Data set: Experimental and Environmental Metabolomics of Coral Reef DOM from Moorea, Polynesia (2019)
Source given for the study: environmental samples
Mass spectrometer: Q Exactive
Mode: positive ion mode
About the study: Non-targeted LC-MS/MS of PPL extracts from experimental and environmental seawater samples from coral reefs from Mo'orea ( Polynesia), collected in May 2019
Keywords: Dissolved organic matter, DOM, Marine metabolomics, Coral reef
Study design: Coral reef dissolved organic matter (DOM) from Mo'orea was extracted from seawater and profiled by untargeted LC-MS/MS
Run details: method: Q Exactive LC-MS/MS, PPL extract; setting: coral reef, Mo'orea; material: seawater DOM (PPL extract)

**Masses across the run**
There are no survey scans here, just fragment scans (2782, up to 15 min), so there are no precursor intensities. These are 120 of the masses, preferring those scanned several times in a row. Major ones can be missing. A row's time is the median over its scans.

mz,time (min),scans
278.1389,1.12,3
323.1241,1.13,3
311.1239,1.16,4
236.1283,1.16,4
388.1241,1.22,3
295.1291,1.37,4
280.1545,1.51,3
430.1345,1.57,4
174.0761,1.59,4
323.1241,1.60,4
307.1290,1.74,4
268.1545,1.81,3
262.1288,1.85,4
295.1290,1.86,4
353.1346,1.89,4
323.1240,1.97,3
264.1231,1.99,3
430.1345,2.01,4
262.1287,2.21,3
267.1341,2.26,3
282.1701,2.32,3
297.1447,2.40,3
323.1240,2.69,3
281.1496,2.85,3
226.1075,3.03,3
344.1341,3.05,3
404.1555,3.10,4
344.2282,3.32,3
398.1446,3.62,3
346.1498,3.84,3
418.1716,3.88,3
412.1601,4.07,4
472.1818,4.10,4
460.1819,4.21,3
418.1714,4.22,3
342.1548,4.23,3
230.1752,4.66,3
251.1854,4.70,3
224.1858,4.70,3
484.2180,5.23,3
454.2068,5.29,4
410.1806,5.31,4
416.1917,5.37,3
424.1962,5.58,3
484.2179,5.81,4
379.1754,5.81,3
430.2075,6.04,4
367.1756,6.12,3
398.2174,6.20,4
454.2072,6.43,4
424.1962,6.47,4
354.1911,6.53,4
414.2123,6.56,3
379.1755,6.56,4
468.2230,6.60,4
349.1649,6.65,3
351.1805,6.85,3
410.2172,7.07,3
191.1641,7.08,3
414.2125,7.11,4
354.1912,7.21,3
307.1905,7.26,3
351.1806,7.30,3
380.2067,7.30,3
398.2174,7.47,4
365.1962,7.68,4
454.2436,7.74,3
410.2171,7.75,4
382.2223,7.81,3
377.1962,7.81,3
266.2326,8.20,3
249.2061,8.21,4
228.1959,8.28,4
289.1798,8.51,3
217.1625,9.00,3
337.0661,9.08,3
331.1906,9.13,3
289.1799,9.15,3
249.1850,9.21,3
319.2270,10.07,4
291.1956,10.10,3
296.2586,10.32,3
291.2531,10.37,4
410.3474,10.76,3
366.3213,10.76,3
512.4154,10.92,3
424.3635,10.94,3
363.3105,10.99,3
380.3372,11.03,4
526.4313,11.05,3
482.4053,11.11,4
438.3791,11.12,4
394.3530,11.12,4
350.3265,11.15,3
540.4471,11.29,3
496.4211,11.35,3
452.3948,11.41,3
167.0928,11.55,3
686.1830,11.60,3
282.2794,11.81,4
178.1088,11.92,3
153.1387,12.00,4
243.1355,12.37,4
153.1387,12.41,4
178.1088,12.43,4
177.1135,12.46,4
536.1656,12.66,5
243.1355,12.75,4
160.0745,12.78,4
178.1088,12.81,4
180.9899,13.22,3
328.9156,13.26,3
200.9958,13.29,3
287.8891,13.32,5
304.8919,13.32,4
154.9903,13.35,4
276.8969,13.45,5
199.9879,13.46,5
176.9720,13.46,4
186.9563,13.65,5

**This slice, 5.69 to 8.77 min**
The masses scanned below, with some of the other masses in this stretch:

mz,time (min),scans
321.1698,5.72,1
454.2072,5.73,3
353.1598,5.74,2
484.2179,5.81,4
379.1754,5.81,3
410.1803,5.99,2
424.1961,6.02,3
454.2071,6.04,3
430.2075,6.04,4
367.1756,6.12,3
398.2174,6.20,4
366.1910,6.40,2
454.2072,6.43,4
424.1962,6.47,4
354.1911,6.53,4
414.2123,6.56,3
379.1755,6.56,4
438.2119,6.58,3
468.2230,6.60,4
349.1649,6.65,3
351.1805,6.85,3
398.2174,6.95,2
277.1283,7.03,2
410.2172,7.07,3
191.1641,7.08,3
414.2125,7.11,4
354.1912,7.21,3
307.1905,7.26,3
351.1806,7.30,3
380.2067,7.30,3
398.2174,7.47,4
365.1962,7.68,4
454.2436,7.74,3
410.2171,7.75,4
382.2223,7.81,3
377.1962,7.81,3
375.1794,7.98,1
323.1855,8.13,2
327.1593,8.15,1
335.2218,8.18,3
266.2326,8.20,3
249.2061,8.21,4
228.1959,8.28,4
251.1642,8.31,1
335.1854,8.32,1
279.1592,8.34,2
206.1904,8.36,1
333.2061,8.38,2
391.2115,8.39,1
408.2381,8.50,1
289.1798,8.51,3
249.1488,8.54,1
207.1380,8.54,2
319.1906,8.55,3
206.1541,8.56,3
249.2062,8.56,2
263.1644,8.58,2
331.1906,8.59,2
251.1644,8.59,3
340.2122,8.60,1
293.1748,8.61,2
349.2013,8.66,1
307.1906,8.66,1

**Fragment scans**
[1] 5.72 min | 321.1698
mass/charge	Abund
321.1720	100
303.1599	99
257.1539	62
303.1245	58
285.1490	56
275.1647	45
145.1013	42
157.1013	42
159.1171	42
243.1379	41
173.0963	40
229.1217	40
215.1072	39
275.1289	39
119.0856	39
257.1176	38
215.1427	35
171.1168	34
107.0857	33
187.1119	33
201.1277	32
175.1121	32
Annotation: Neutral losses: H2O to 303.1599, 2 H2O to 285.1490, CH2O2 to 275.1647, CH2O2 + H2O to 257.1539. Fragments with one fitting formula: 171.1168 C13H15+, 159.1171 C12H15+, 157.1013 C12H13+, 145.1013 C11H13+, 119.0856 C9H11+. No confident formula. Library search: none.

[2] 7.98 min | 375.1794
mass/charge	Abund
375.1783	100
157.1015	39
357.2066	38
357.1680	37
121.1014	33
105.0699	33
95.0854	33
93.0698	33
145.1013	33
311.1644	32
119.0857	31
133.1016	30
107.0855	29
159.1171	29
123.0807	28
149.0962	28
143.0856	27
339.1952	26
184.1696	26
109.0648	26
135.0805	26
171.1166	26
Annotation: Neutral losses: H2O to 357.1680, CH2O2 + H2O to 311.1644. Tentative composition C21H27O6+. This ion alone may not settle the call.

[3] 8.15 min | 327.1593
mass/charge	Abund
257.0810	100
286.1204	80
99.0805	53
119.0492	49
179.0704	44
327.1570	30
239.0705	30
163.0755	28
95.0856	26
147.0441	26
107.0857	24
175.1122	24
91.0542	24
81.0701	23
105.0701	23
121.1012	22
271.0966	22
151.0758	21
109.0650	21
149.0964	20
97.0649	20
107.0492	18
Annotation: Neutral losses: C4H8 to 271.0966. Ion formula C20H23O4+; adduct and structure open.

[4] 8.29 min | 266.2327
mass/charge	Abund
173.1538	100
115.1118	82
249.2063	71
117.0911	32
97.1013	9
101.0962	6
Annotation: Neutral losses: NH3 to 249.2063. [M+NH4]+ of C13H28O4, probably Tri(propylene glycol) butyl ether, CCCCOCC(C)OCC(C)OCC(C)O. Likely class: Organooxygen compounds.
Structure candidates for C13H28O4 [M+NH4]+, most likely first:
  Tri(propylene glycol) butyl ether, CCCCOCC(C)OCC(C)OCC(C)O 71%
  3-[3-(3-butoxypropoxy)propoxy]propan-1-ol, CCCCOCCCOCCCOCCCO 8%
  none of these 21%

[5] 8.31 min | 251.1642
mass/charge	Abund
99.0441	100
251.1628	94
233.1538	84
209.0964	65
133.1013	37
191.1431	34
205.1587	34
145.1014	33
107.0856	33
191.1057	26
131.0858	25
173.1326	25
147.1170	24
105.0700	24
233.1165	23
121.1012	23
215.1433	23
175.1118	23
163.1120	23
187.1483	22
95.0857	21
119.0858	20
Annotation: Neutral losses: H2O to 233.1538, 2 H2O to 215.1433, CH2O2 to 205.1587, C2H4O2 to 191.1431. Fragments with one fitting formula: 145.1014 C11H13+, 133.1013 C10H13+, 131.0858 C10H11+, 107.0856 C8H11+, 99.0441 C5H7O2+. No confident formula. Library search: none.

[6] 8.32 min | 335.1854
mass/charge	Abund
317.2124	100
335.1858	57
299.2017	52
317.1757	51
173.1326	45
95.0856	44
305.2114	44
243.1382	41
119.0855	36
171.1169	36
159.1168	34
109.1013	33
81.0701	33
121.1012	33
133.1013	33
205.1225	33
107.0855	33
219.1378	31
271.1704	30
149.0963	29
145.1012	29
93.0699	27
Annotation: Neutral losses: H2O to 317.1757, CH2O2 + H2O to 271.1704, C6H10O5 to 173.1326. Assigned ions: 317.1757 C19H25O4+, 243.1382 C16H19O2+, 173.1326 C13H17+, 95.0856 C7H11+. Ion formula C19H27O5+; adduct and structure open.

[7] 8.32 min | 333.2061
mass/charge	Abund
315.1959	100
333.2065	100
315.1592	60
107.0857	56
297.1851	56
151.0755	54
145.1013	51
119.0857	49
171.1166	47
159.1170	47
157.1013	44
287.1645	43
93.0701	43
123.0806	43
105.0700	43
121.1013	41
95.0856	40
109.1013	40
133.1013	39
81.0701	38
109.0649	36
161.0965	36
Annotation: Neutral losses: H2O to 315.1959, 2 H2O to 297.1851, C2H6O to 287.1645. Fragments: 315.1959 C20H27O3+, 107.0857 C8H11+. Ion C20H29O4+, likely [M+H]+ of C20H28O4; structure open.

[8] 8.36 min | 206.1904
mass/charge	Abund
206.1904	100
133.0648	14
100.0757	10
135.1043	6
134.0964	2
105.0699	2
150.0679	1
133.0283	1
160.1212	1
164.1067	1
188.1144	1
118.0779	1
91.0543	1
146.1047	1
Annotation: Ion formula C14H24N+; adduct and structure open. This ion alone may not settle the call.

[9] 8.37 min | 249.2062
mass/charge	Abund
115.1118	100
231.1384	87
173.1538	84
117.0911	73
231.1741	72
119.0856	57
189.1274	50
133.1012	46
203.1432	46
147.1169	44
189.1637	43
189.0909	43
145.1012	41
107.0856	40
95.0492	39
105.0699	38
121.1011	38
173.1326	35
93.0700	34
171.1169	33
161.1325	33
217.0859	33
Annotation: Elutes with scan 4, and the two masses fit one molecule, C13H28O4, as [M+NH4]+ there and [M+H]+ here. So this ion is probably C13H29O4+.

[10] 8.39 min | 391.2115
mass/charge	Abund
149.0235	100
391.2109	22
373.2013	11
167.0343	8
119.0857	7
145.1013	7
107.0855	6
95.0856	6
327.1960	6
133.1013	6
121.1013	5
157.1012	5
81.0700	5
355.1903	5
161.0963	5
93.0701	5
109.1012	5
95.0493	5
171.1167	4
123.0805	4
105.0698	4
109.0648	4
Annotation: Neutral losses: H2O to 373.2013. Ion formula C22H31O6+; adduct and structure open. A better scan would help confirm this.

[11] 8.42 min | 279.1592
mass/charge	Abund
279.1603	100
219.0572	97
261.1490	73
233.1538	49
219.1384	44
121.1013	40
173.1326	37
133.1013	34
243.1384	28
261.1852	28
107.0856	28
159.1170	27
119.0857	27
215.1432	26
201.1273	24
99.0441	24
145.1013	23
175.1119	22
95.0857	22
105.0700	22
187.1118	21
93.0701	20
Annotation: Neutral losses: H2O to 261.1490, CH2O2 to 233.1538, C2H4O2 to 219.1384, C6H10O4 to 133.1013. Fragment formulas: 261.1490 C16H21O3+, 233.1538 C15H21O2+, 219.1384 C14H19O2+, 121.1013 C9H13+. Ion C16H23O4+, likely [M+H]+ of C16H22O4; structure open.

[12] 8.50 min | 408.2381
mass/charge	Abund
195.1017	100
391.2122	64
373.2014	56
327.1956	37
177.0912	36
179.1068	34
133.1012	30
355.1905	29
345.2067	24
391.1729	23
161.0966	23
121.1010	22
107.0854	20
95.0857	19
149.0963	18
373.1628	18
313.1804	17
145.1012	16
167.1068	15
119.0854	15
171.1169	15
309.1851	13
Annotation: Neutral losses: NH3 to 391.2122, H2O + NH3 to 373.2014. Peaks explained: 391.2122 C22H31O6+, 373.2014 C22H29O5+, 195.1017 C11H15O3+. Ion C22H34NO6+, likely [M+NH4]+ of C22H30O6; structure open.

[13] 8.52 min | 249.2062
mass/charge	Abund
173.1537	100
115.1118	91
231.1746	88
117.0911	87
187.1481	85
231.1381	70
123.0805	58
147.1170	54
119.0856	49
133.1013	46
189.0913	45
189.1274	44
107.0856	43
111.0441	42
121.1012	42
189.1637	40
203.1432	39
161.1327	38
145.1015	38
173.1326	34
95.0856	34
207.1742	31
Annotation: Peaks explained: 173.1537 C10H21O2+, 123.0805 C8H11O+, 117.0911 C6H13O2+, 115.1118 C7H15O+. Ion C13H29O4+, likely [M+H]+ of C13H28O4; structure open.

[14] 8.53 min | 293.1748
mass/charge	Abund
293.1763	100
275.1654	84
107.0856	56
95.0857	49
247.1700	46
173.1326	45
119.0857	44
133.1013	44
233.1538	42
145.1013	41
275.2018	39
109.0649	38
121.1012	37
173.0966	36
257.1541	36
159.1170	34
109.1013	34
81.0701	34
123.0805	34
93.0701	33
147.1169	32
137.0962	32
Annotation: Neutral losses: H2O to 275.1654, 2 H2O to 257.1541, CH2O2 to 247.1700, C2H4O2 to 233.1538. Ion formula C17H25O4+; adduct and structure open.

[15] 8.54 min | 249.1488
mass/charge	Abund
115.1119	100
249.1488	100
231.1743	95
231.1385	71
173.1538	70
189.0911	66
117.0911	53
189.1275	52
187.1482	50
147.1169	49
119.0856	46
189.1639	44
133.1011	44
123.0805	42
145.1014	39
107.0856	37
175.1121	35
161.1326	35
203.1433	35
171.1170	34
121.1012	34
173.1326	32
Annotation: Neutral losses: H2O to 231.1385, CH2O2 to 203.1433, C2H4O2 to 189.1275. Fragment formulas: 231.1385 C15H19O2+, 115.1119 C7H15O+. Ion C15H21O3+, likely [M+H]+ of C15H20O3; structure open.

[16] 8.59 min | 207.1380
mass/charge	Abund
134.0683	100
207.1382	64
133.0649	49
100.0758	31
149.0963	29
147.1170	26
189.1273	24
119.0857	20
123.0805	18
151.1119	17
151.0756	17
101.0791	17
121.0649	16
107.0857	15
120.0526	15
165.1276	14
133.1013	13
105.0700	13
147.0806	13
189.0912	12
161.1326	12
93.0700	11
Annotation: Neutral losses: H2O to 189.1273, C2H2O to 165.1276, C4H8 to 151.0756, C2H4O2 to 147.1170. Ion C13H19O2+, likely [M+H]+ of C13H18O2; structure open.

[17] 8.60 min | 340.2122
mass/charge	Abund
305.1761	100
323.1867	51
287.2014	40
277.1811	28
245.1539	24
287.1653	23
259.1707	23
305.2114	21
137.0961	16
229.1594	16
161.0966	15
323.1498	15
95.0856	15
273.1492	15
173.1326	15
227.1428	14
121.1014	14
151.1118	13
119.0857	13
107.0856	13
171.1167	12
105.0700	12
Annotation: Neutral losses: NH3 to 323.1867, H2O + NH3 to 305.1761. Ion C18H30NO5+, likely [M+NH4]+ of C18H26O5; structure open.

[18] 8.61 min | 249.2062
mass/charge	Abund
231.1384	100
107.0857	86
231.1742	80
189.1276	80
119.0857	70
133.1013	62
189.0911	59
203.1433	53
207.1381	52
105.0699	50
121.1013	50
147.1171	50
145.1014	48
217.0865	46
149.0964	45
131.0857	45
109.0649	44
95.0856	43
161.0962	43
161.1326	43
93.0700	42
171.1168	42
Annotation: Tentative composition C13H29O4+. A better scan would help confirm this.

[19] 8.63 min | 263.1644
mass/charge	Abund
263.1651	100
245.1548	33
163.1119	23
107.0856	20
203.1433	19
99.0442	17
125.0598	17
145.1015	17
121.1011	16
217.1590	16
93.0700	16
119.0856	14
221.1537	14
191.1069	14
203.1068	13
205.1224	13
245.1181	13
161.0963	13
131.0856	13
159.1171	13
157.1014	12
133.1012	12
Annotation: Neutral losses: H2O to 245.1548, C2H2O to 221.1537, CH2O2 to 217.1590, C2H4O2 to 203.1433. Ion formula C16H23O3+; adduct and structure open.

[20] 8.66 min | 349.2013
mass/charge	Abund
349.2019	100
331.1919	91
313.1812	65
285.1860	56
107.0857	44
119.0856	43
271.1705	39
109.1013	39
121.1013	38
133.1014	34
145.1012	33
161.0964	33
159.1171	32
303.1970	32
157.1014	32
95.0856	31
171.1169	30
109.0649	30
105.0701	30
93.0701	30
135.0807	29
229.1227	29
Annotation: Neutral losses: H2O to 331.1919, 2 H2O to 313.1812, CH2O2 to 303.1970, CH2O2 + H2O to 285.1860. Ion C20H29O5+, likely [M+H]+ of C20H28O5; structure open.

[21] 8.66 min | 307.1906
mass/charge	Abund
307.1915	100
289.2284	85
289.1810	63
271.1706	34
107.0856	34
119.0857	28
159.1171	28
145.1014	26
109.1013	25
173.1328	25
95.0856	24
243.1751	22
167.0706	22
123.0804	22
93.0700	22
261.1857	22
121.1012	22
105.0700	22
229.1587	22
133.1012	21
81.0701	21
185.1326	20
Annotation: Neutral losses: H2O to 289.1810, 2 H2O to 271.1706, CH2O2 to 261.1857, CH2O2 + H2O to 243.1751. Ion formula C18H27O4+; adduct and structure open.

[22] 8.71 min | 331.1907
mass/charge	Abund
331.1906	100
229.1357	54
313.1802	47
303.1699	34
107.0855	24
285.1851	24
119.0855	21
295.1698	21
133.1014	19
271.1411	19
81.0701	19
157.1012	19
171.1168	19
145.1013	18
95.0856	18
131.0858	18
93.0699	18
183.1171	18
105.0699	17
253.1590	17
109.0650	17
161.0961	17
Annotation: Neutral losses: H2O to 313.1802, 2 H2O to 295.1698, CH2O2 to 285.1851. Fragment formulas: 313.1802 C20H25O3+, 285.1851 C19H25O2+, 107.0855 C8H11+. Ion formula C20H27O4+; adduct and structure open.

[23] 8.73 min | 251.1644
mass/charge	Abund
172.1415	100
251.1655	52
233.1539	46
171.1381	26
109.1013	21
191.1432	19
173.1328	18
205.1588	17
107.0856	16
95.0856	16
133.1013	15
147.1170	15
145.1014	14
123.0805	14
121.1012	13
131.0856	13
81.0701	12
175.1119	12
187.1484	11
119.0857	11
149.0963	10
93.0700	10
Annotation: Neutral losses: H2O to 233.1539, CH2O2 to 205.1588, C2H4O2 to 191.1432, CH2O2 + H2O to 187.1484. Ion C15H23O3+, likely [M+H]+ of C15H22O3; structure open.

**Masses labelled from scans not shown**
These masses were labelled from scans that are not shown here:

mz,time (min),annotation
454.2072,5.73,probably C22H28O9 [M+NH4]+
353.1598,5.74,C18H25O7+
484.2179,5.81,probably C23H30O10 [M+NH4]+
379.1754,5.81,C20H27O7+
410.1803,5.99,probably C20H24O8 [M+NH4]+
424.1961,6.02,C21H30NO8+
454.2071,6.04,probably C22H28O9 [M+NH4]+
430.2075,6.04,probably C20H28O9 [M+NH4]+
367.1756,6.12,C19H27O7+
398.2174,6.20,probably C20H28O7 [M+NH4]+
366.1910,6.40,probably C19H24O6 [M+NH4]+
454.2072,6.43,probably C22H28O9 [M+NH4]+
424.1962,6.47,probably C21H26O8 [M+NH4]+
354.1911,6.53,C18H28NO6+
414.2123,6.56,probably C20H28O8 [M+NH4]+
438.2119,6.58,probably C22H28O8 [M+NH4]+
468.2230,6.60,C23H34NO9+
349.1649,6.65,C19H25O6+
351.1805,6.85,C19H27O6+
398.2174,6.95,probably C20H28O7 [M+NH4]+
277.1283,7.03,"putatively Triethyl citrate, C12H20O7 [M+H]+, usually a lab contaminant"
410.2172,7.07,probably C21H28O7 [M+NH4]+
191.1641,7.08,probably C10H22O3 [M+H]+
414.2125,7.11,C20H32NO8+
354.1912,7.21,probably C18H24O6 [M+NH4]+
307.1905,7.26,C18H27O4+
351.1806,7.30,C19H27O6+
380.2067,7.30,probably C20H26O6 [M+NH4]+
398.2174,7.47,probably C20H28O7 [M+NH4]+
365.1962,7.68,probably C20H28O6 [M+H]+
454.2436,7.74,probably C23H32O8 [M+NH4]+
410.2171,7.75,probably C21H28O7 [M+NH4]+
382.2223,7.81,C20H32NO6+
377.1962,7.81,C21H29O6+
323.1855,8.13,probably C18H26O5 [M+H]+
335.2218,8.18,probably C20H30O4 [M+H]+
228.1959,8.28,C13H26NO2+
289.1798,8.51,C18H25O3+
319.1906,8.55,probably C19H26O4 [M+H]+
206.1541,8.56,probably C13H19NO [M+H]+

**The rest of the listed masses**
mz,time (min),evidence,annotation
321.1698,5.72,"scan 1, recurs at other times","unassigned (perhaps background, or a peak's tail)"
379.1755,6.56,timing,probably [M+H-H2O]+ of the molecule that gives 414.2123 (C20H28O8)
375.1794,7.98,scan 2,tentatively C21H27O6+
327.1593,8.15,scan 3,C20H23O4+
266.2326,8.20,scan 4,"likely Tri(propylene glycol) butyl ether, C13H28O4 [M+NH4]+, usually a lab contaminant"
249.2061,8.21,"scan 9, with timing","probably [M+H]+ of the molecule that gives 266.2326 (likely Tri(propylene glycol) butyl ether), usually a lab contaminant"
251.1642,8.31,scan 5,unassigned
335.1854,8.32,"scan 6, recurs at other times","C19H27O5+ (perhaps background, or a peak's tail)"
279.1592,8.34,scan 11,probably C16H22O4 [M+H]+
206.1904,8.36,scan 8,probably C14H24N+
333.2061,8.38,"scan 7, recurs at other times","probably C20H28O4 [M+H]+ (perhaps background, or a peak's tail)"
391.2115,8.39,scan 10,probably C22H31O6+
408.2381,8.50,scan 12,probably C22H30O6 [M+NH4]+
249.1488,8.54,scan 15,probably C15H20O3 [M+H]+
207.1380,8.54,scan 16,probably C13H18O2 [M+H]+
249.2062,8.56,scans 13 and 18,probably C13H28O4 [M+H]+
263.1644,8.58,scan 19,C16H23O3+
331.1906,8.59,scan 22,C20H27O4+
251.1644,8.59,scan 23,probably C15H22O3 [M+H]+
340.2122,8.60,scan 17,probably C18H26O5 [M+NH4]+
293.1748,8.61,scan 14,C17H25O4+
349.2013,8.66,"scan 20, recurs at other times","probably C20H28O5 [M+H]+ (perhaps background, or a peak's tail)"
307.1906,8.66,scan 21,C18H27O4+

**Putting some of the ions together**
- At 6.56 min, 2 masses probably come from one molecule, C20H28O8: 414.2123 [M+NH4]+ and 379.1755 [M+H-H2O]+.
- At 8.20 min, 2 masses probably come from one molecule, likely Tri(propylene glycol) butyl ether (C13H28O4), usually a lab contaminant: 266.2326 [M+NH4]+ and 249.2061 [M+H]+.